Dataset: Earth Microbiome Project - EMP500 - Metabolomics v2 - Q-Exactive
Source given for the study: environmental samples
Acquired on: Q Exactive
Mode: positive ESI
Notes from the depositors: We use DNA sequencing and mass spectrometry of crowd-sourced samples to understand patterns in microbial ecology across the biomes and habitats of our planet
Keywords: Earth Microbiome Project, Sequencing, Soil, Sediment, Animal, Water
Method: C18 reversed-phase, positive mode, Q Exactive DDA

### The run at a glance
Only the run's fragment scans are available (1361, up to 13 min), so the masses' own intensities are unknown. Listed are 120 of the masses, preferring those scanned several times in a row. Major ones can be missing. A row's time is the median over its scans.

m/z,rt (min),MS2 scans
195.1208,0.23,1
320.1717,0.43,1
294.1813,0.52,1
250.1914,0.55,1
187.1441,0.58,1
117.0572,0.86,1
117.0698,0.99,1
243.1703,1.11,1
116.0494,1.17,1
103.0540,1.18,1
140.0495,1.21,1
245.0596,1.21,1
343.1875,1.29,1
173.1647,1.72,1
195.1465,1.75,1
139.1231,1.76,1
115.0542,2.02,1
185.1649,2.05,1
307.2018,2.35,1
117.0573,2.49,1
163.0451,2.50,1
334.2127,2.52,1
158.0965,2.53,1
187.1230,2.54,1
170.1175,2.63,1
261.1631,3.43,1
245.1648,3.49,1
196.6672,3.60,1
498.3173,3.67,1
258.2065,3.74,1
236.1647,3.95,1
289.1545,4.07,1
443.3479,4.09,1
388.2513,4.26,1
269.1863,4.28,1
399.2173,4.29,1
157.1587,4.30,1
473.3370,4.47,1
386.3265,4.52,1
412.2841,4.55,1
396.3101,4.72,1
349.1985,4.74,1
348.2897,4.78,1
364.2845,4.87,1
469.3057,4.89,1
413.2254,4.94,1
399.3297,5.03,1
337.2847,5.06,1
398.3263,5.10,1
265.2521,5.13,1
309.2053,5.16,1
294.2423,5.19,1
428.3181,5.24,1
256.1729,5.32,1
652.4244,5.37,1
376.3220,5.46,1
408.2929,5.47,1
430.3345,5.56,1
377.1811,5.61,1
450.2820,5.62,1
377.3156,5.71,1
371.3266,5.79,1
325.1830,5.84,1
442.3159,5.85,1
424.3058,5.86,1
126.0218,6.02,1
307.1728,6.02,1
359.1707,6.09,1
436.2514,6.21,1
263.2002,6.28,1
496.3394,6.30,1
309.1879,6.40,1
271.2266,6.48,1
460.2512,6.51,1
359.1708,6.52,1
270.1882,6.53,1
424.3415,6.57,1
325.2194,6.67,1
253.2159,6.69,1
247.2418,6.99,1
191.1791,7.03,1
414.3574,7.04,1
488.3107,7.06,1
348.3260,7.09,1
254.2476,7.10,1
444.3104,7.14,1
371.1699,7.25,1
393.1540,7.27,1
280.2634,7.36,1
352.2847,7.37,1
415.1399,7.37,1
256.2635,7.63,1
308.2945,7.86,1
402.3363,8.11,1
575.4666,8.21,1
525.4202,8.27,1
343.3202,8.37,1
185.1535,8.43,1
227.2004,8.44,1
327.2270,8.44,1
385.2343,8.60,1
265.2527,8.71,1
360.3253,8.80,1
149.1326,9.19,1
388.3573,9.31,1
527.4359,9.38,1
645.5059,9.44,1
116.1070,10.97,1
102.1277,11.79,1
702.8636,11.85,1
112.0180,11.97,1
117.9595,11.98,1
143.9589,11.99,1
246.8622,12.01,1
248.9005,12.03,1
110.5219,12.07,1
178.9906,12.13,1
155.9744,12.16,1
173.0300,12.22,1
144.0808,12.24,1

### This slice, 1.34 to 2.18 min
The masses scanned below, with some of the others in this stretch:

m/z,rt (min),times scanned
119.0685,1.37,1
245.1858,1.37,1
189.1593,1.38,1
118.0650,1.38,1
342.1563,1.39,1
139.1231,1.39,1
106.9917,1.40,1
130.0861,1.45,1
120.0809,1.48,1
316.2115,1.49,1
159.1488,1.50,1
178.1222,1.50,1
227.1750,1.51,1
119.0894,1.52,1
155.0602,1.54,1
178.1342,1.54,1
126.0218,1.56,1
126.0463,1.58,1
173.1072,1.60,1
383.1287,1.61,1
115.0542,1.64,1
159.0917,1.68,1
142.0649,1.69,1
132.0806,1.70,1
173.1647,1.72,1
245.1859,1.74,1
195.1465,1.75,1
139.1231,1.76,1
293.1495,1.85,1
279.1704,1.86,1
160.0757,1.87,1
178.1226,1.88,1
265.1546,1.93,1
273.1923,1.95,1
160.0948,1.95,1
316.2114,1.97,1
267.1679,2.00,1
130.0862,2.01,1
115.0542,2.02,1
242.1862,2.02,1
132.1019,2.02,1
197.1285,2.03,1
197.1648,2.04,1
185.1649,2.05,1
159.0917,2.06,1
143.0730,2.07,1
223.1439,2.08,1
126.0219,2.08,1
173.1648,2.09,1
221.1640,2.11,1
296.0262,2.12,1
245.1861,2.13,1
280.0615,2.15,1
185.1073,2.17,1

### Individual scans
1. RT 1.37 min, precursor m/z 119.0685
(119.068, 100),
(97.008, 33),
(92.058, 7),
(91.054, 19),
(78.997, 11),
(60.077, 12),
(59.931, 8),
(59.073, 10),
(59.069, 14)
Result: Ion formula C8H8N+; adduct and structure open. What was isolated is the M+1 isotope of that ion.

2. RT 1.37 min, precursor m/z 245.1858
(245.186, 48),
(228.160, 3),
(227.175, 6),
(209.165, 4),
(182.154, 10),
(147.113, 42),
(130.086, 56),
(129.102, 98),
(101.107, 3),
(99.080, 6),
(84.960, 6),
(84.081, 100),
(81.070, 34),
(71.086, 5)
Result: Level 3: C12H24N2O3 | [M+H]+ | CCCCCC(=O)NC(CCCCN)C(=O)O or isomer.
Peak assignments:
  84.081 C5H10N+
  99.080 C6H11O+
  129.102 C6H13N2O+
  130.086 C6H12NO2+
  147.113 C6H15N2O2+ (loss of C6H10O)
  182.154 C11H20NO+ (loss of CH5NO2)
  245.186 precursor

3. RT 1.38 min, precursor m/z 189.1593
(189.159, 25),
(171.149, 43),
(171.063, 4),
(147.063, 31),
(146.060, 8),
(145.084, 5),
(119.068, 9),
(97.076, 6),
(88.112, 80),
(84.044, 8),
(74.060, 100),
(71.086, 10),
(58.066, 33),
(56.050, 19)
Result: Ion formula probably C9H21N2O2+. Estimated probability 0.76. Class: Carboxylic acids and derivatives.
Peak assignments:
  56.050 C3H6N+
  58.066 C3H8N+
  71.086 C5H11+
  74.060 C3H8NO+
  84.044 C4H6NO+
  88.112 C5H14N+
  97.076 C5H9N2+
  171.149 C9H19N2O+ (loss of H2O)
  189.159 precursor

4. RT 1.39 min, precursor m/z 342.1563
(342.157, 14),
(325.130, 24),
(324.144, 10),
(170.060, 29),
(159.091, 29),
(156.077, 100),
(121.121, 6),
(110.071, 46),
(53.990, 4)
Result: Ion formula C17H20N5O3+; adduct and structure open. Estimated probability 0.99.
Peak assignments:
  110.071 C5H8N3+
  156.077 C6H10N3O2+
  159.091 C10H11N2+
  170.060 C11H8NO+
  325.130 C17H17N4O3+ (loss of NH3)
  342.157 precursor

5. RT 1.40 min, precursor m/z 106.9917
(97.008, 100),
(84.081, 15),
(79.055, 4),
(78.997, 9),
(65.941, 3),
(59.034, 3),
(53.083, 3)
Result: Likely aluminium adduct ion: AlCH4O4+. Estimated probability 0.80.

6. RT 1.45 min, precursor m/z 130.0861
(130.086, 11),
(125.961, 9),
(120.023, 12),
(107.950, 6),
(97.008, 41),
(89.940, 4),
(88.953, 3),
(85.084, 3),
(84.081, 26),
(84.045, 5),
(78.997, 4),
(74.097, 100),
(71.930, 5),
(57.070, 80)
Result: C6H12NO2+; most likely C6H11NO2 as [M+H]+. No structure assigned. Estimated probability 0.88.
Peak assignments:
  57.070 C4H9+ (loss of C2H3NO2)
  74.097 C4H12N+ (loss of C2O2)
  84.045 C4H6NO+ (loss of C2H6O)
  84.081 C5H10N+ (loss of CH2O2)
  130.086 precursor

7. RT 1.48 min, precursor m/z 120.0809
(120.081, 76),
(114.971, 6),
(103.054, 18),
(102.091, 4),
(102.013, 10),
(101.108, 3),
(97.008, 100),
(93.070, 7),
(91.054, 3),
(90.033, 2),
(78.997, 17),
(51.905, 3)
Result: Ion formula C8H10N+; adduct and structure open.

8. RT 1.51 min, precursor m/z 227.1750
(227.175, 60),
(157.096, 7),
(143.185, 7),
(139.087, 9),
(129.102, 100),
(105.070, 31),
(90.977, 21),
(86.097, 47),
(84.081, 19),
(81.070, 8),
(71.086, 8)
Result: Ion formula C12H23N2O2+; adduct and structure open. Estimated probability 1.00.
Peak assignments:
  71.086 C5H11+
  81.070 C6H9+
  84.081 C5H10N+
  86.097 C5H12N+
  105.070 C8H9+
  129.102 C6H13N2O+ (loss of C6H10O)
  139.087 C7H11N2O+ (loss of C5H12O)
  157.096 C7H13N2O2+ (loss of C5H10)
  227.175 precursor
Possible structures (probability):
  6-amino-2-(hexanoylamino)hexanoic acid, CCCCCC(=O)NC(CCCCN)C(=O)O as [M+H-H2O]+: 0.20
  CCCCCC(=O)NC1CCCCNC1=O as [M+H]+ (in silico): 0.07
  none of these: 0.73

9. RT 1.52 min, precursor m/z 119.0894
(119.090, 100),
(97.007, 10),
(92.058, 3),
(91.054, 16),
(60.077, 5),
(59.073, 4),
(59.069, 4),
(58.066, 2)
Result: Precursor loses C2H4O2 to 59.069.

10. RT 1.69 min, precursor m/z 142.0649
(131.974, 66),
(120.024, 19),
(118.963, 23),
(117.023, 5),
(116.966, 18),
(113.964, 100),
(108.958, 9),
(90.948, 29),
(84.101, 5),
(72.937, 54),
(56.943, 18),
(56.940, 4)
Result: Reads as inorganic or metal-containing ion. Estimated probability 0.80.

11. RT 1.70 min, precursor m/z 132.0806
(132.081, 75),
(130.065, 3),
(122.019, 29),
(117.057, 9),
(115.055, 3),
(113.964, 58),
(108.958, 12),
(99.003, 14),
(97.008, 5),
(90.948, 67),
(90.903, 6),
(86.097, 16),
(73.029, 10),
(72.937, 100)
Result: Ion formula probably C9H10N+. Some main peaks are unassigned, so the spectrum may be mixed.

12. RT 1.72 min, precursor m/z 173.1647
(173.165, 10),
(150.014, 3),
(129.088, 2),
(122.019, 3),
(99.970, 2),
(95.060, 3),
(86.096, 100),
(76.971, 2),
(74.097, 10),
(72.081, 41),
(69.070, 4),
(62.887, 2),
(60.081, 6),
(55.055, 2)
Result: C9H21N2O+; most likely C9H20N2O as [M+H]+. No structure assigned. Estimated probability 0.91. Class: Carboxylic acids and derivatives.
Peak assignments:
  60.081 C3H10N+
  69.070 C5H9+
  72.081 C4H10N+
  74.097 C4H12N+ (loss of C5H9NO)
  86.096 C5H12N+ (loss of C4H9NO)
  173.165 precursor

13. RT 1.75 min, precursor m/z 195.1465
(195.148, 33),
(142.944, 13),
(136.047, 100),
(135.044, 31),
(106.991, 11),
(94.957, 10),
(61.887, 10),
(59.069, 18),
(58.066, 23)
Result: Comes out with scan 12, and the two masses fit one molecule, C9H20N2O, as [M+H]+ there and [M+Na]+ here. The ion is then C9H20N2NaO+.

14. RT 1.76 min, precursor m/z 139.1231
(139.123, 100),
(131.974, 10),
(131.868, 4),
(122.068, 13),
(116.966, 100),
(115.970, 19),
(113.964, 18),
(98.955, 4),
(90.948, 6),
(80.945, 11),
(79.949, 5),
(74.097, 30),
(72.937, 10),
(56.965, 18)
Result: Ion formula probably C8H15N2+. This ion alone may not settle the call. Some main peaks are unassigned, so the spectrum may be mixed.

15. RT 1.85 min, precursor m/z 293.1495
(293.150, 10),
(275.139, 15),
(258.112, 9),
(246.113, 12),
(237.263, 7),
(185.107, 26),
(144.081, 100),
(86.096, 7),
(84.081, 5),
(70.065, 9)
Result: C15H21N2O4+; most likely C15H20N2O4 as [M+H]+. No structure assigned. Estimated probability 0.72.
Peak assignments:
  70.065 C4H8N+
  84.081 C5H10N+
  86.096 C5H12N+
  144.081 C10H10N+
  185.107 C12H13N2+
  246.113 C14H16NO3+ (loss of CH5NO)
  258.112 C15H16NO3+ (loss of H2O + NH3)
  275.139 C15H19N2O3+ (loss of H2O)
  293.150 precursor

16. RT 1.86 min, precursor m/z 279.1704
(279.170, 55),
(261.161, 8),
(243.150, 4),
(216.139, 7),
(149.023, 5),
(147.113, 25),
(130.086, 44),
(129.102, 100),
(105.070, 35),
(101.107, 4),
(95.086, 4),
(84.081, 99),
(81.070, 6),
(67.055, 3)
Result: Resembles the [M+H]+ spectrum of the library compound (NCCCCC(NC(=O)Cc1ccccc1)C(=O)O, m/z 265.1547); the precursor differs by +CH2. That gives C15H22N2O3 ([M+H]+). Suggests one more CH2 (methylated form or homolog).
Peak assignments:
  67.055 C5H7+
  81.070 C6H9+
  84.081 C5H10N+
  101.107 C5H13N2+
  105.070 C8H9+
  129.102 C6H13N2O+
  130.086 C6H12NO2+
  147.113 C6H15N2O2+
  243.150 C15H19N2O+ (loss of 2 H2O)
  279.170 precursor

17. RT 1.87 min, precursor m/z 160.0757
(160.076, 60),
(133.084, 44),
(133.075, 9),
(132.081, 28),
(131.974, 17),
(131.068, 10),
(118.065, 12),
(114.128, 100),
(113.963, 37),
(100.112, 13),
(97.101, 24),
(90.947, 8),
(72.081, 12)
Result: Ion formula probably C10H10NO+. Some main peaks are unassigned, so the spectrum may be mixed.

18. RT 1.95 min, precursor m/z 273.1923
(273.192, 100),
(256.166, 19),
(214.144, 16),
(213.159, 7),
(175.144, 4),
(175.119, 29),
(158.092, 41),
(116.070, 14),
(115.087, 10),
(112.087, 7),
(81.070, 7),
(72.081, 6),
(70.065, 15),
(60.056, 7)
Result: [M+H]+ of C12H24N4O3. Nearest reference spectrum Arg-C6:0, CCCCCC(=O)NC(CCCNC(=N)N)C(=O)O; the fit is partial, so an isomer is as likely.
Peak assignments:
  112.087 C5H10N3+
  115.087 C5H11N2O+
  116.070 C5H10NO2+
  158.092 C6H12N3O2+
  175.119 C6H15N4O2+ (loss of C6H10O)
  213.159 C11H21N2O2+ (loss of CH4N2O)
  214.144 C11H20NO3+ (loss of CH5N3)
  256.166 C12H22N3O3+ (loss of NH3)
  273.192 precursor

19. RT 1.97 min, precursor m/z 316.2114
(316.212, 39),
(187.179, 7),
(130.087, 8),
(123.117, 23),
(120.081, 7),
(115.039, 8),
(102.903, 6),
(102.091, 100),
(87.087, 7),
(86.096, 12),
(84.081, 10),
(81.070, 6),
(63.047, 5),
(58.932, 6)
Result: C16H30NO5+; most likely C16H29NO5 as [M+H]+. No structure assigned. Estimated probability 0.93. Class: Fatty Acyls.
Peak assignments:
  81.070 C6H9+
  84.081 C5H10N+
  86.096 C5H12N+
  102.091 C5H12NO+
  115.039 C5H7O3+
  120.081 C8H10N+
  123.117 C9H15+
  130.087 C6H12NO2+
  316.212 precursor
Possible structures for C16H29NO5 [M+H]+ (probability):
  COC(=O)CCC(=O)OCCN1C(C)(C)CC(O)CC1(C)C: 0.10
  CC1(C)CC(OC(=O)CCCC(=O)O)CC(C)(C)N1CCO (in silico): 0.04
  COC(=O)CCC(=O)OC1CC(C)(C)N(CCO)C(C)(C)C1 (in silico): 0.04
  none of these: 0.82

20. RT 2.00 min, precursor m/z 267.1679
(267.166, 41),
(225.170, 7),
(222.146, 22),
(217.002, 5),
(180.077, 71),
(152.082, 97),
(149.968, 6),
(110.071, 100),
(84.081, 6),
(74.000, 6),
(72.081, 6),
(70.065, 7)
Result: Ion formula C12H24N2NaO3+; adduct and structure open. This scan alone may not settle the call.

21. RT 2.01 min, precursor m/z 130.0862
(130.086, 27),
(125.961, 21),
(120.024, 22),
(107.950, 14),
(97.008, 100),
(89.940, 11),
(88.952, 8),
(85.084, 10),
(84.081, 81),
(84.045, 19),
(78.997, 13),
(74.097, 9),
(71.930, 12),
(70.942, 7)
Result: C6H12NO2+; most likely C6H11NO2 as [M+H]+. No structure assigned.

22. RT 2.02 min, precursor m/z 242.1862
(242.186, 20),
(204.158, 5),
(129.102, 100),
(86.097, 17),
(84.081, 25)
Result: Ion formula C12H24N3O2+; adduct and structure open. Estimated probability 0.98. Class: Carboxylic acids and derivatives.
Peak assignments:
  84.081 C5H10N+
  86.097 C5H12N+
  129.102 C6H13N2O+
  242.186 precursor
Possible structures (probability):
  isoleucyl-lysine, CCC(C)C(N)C(=O)NC(CCCCN)C(=O)O as [M+H-H2O]+: 0.06
  3-(4-aminobutyl)-6-(2-methylpropyl)piperazine-2,5-dione, CC(C)CC1NC(=O)C(CCCCN)NC1=O as [M+H]+: 0.06
  none of these: 0.88

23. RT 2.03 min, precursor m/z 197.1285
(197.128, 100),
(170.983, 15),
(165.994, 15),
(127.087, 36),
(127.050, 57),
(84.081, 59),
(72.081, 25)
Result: C10H17N2O2+; most likely C10H16N2O2 as [M+H]+. No structure assigned. Estimated probability 0.84.
Peak assignments:
  72.081 C4H10N+
  84.081 C5H10N+
  127.050 C5H7N2O2+ (loss of C5H10)
  127.087 C6H11N2O+ (loss of C4H6O)
  197.128 precursor

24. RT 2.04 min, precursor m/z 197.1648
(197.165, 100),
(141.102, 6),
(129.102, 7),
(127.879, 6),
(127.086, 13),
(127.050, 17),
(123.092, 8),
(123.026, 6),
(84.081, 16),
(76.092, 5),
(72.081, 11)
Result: Ion formula probably C11H21N2O+. Estimated probability 0.76.
Peak assignments:
  72.081 C4H10N+
  84.081 C5H10N+
  123.092 C7H11N2+ (loss of C4H10O)
  127.086 C6H11N2O+ (loss of C5H10)
  129.102 C6H13N2O+ (loss of C5H8)
  141.102 C7H13N2O+ (loss of C4H8)
  197.165 precursor
Possible structures for C11H22N2O2 [M+H-H2O]+ (probability):
  2-amino-6-(cyclopentylamino)hexanoic acid, NC(CCCCNC1CCCC1)C(=O)O: 0.11
  none of these: 0.89

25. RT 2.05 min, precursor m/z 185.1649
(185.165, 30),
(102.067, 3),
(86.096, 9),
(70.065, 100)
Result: Ion formula C10H21N2O+; adduct and structure open. Estimated probability 0.97. Class: Carboxylic acids and derivatives.
Peak assignments:
  70.065 C4H8N+
  86.096 C5H12N+ (loss of C5H9NO)
  185.165 precursor

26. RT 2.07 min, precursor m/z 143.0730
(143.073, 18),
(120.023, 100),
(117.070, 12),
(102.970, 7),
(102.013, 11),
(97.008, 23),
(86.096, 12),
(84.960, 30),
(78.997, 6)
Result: No confident match or formula.

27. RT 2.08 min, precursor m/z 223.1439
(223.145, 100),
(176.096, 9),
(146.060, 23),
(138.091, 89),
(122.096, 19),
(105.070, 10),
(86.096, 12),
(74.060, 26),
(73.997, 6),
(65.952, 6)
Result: Ion formula probably C12H19N2O2+. Estimated probability 0.87.
Peak assignments:
  74.060 C3H8NO+
  86.096 C5H12N+
  105.070 C8H9+
  122.096 C8H12N+
  138.091 C8H12NO+ (loss of C4H7NO)
  146.060 C9H8NO+
  223.145 precursor

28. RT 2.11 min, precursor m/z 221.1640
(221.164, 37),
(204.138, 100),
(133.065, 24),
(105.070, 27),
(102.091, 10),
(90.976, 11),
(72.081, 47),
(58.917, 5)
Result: C13H21N2O+; most likely C13H20N2O as [M+H]+. No structure assigned. Estimated probability 0.99.
Peak assignments:
  72.081 C4H10N+
  102.091 C5H12NO+
  105.070 C8H9+
  133.065 C9H9O+ (loss of C4H12N2)
  204.138 C13H18NO+ (loss of NH3)
  221.164 precursor

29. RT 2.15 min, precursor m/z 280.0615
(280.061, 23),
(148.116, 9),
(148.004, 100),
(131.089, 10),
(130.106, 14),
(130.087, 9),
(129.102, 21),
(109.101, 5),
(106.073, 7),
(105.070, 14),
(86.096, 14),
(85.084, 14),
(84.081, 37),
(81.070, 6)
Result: C11H15NNaO4S+; most likely C11H15NO4S as [M+Na]+. No structure assigned. Estimated probability 0.80.
Peak assignments:
  81.070 C6H9+
  84.081 C5H10N+
  86.096 C5H12N+
  105.070 C8H9+
  109.101 C8H13+
  130.087 C6H12NO2+
  148.004 C2H7NNaO3S+
  280.061 precursor
Possible structures for C11H15NO4S [M+Na]+ (probability):
  O=C(CCc1ccccc1)NCCS(=O)(=O)O (in silico): 0.08
  Cc1ccc(CC(=O)NCCS(=O)(=O)O)cc1 (in silico): 0.05
  none of these: 0.87

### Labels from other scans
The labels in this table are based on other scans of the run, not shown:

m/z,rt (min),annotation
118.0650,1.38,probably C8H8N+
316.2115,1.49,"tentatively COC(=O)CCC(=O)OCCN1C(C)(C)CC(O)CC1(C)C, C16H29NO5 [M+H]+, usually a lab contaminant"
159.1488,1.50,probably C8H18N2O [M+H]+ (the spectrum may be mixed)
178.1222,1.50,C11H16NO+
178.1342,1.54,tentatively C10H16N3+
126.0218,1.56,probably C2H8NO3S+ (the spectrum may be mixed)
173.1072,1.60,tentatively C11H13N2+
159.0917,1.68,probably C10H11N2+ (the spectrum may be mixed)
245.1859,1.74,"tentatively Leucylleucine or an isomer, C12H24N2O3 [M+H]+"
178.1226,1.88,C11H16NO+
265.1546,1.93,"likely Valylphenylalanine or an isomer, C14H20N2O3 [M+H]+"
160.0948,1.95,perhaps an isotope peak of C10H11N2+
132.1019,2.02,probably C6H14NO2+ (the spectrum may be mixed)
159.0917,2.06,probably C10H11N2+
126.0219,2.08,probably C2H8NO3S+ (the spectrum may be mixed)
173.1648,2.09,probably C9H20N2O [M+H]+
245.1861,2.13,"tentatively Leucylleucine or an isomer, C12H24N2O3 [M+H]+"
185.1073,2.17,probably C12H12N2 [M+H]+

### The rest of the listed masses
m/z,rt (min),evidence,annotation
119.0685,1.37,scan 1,perhaps an isotope peak of C8H8N+
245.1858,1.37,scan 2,"tentatively CCCCCC(=O)NC(CCCCN)C(=O)O or an isomer, C12H24N2O3 [M+H]+"
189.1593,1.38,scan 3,tentatively C9H21N2O2+
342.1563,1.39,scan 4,C17H20N5O3+
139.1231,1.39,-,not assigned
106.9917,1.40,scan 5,probably an aluminium adduct ion
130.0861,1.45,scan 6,probably C6H11NO2 [M+H]+
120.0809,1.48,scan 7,probably C8H10N+
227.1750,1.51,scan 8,C12H23N2O2+
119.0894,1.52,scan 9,not assigned
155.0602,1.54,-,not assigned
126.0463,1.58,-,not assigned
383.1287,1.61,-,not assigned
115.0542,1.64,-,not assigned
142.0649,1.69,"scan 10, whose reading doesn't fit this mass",not assigned
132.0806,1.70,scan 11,tentatively C9H10N+ (the spectrum may be mixed)
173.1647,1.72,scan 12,probably C9H20N2O [M+H]+
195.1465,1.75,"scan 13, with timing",probably [M+Na]+ of the molecule that gives 173.1647 (C9H20N2O)
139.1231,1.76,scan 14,tentatively C8H15N2+ (the spectrum may be mixed)
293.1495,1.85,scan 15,probably C15H20N2O4 [M+H]+
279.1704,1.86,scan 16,probably C15H22N2O3 [M+H]+
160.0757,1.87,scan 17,tentatively C10H10NO+ (the spectrum may be mixed)
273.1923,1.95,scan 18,"tentatively Arg-C6:0 or an isomer, C12H24N4O3 [M+H]+"
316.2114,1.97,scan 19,probably C16H29NO5 [M+H]+
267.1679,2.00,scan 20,probably C12H24N2NaO3+
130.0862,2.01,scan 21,probably C6H11NO2 [M+H]+
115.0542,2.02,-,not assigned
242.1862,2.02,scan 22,C12H24N3O2+
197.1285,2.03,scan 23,probably C10H16N2O2 [M+H]+
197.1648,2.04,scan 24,tentatively C11H21N2O+
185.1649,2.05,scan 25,C10H21N2O+
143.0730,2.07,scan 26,not assigned
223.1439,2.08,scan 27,tentatively C12H19N2O2+
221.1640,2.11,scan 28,probably C13H20N2O [M+H]+
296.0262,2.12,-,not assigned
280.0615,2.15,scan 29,probably C11H15NO4S [M+Na]+

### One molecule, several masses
- At 1.72 min, 2 masses probably come from one molecule, C9H20N2O: 173.1647 [M+H]+ and 195.1465 [M+Na]+.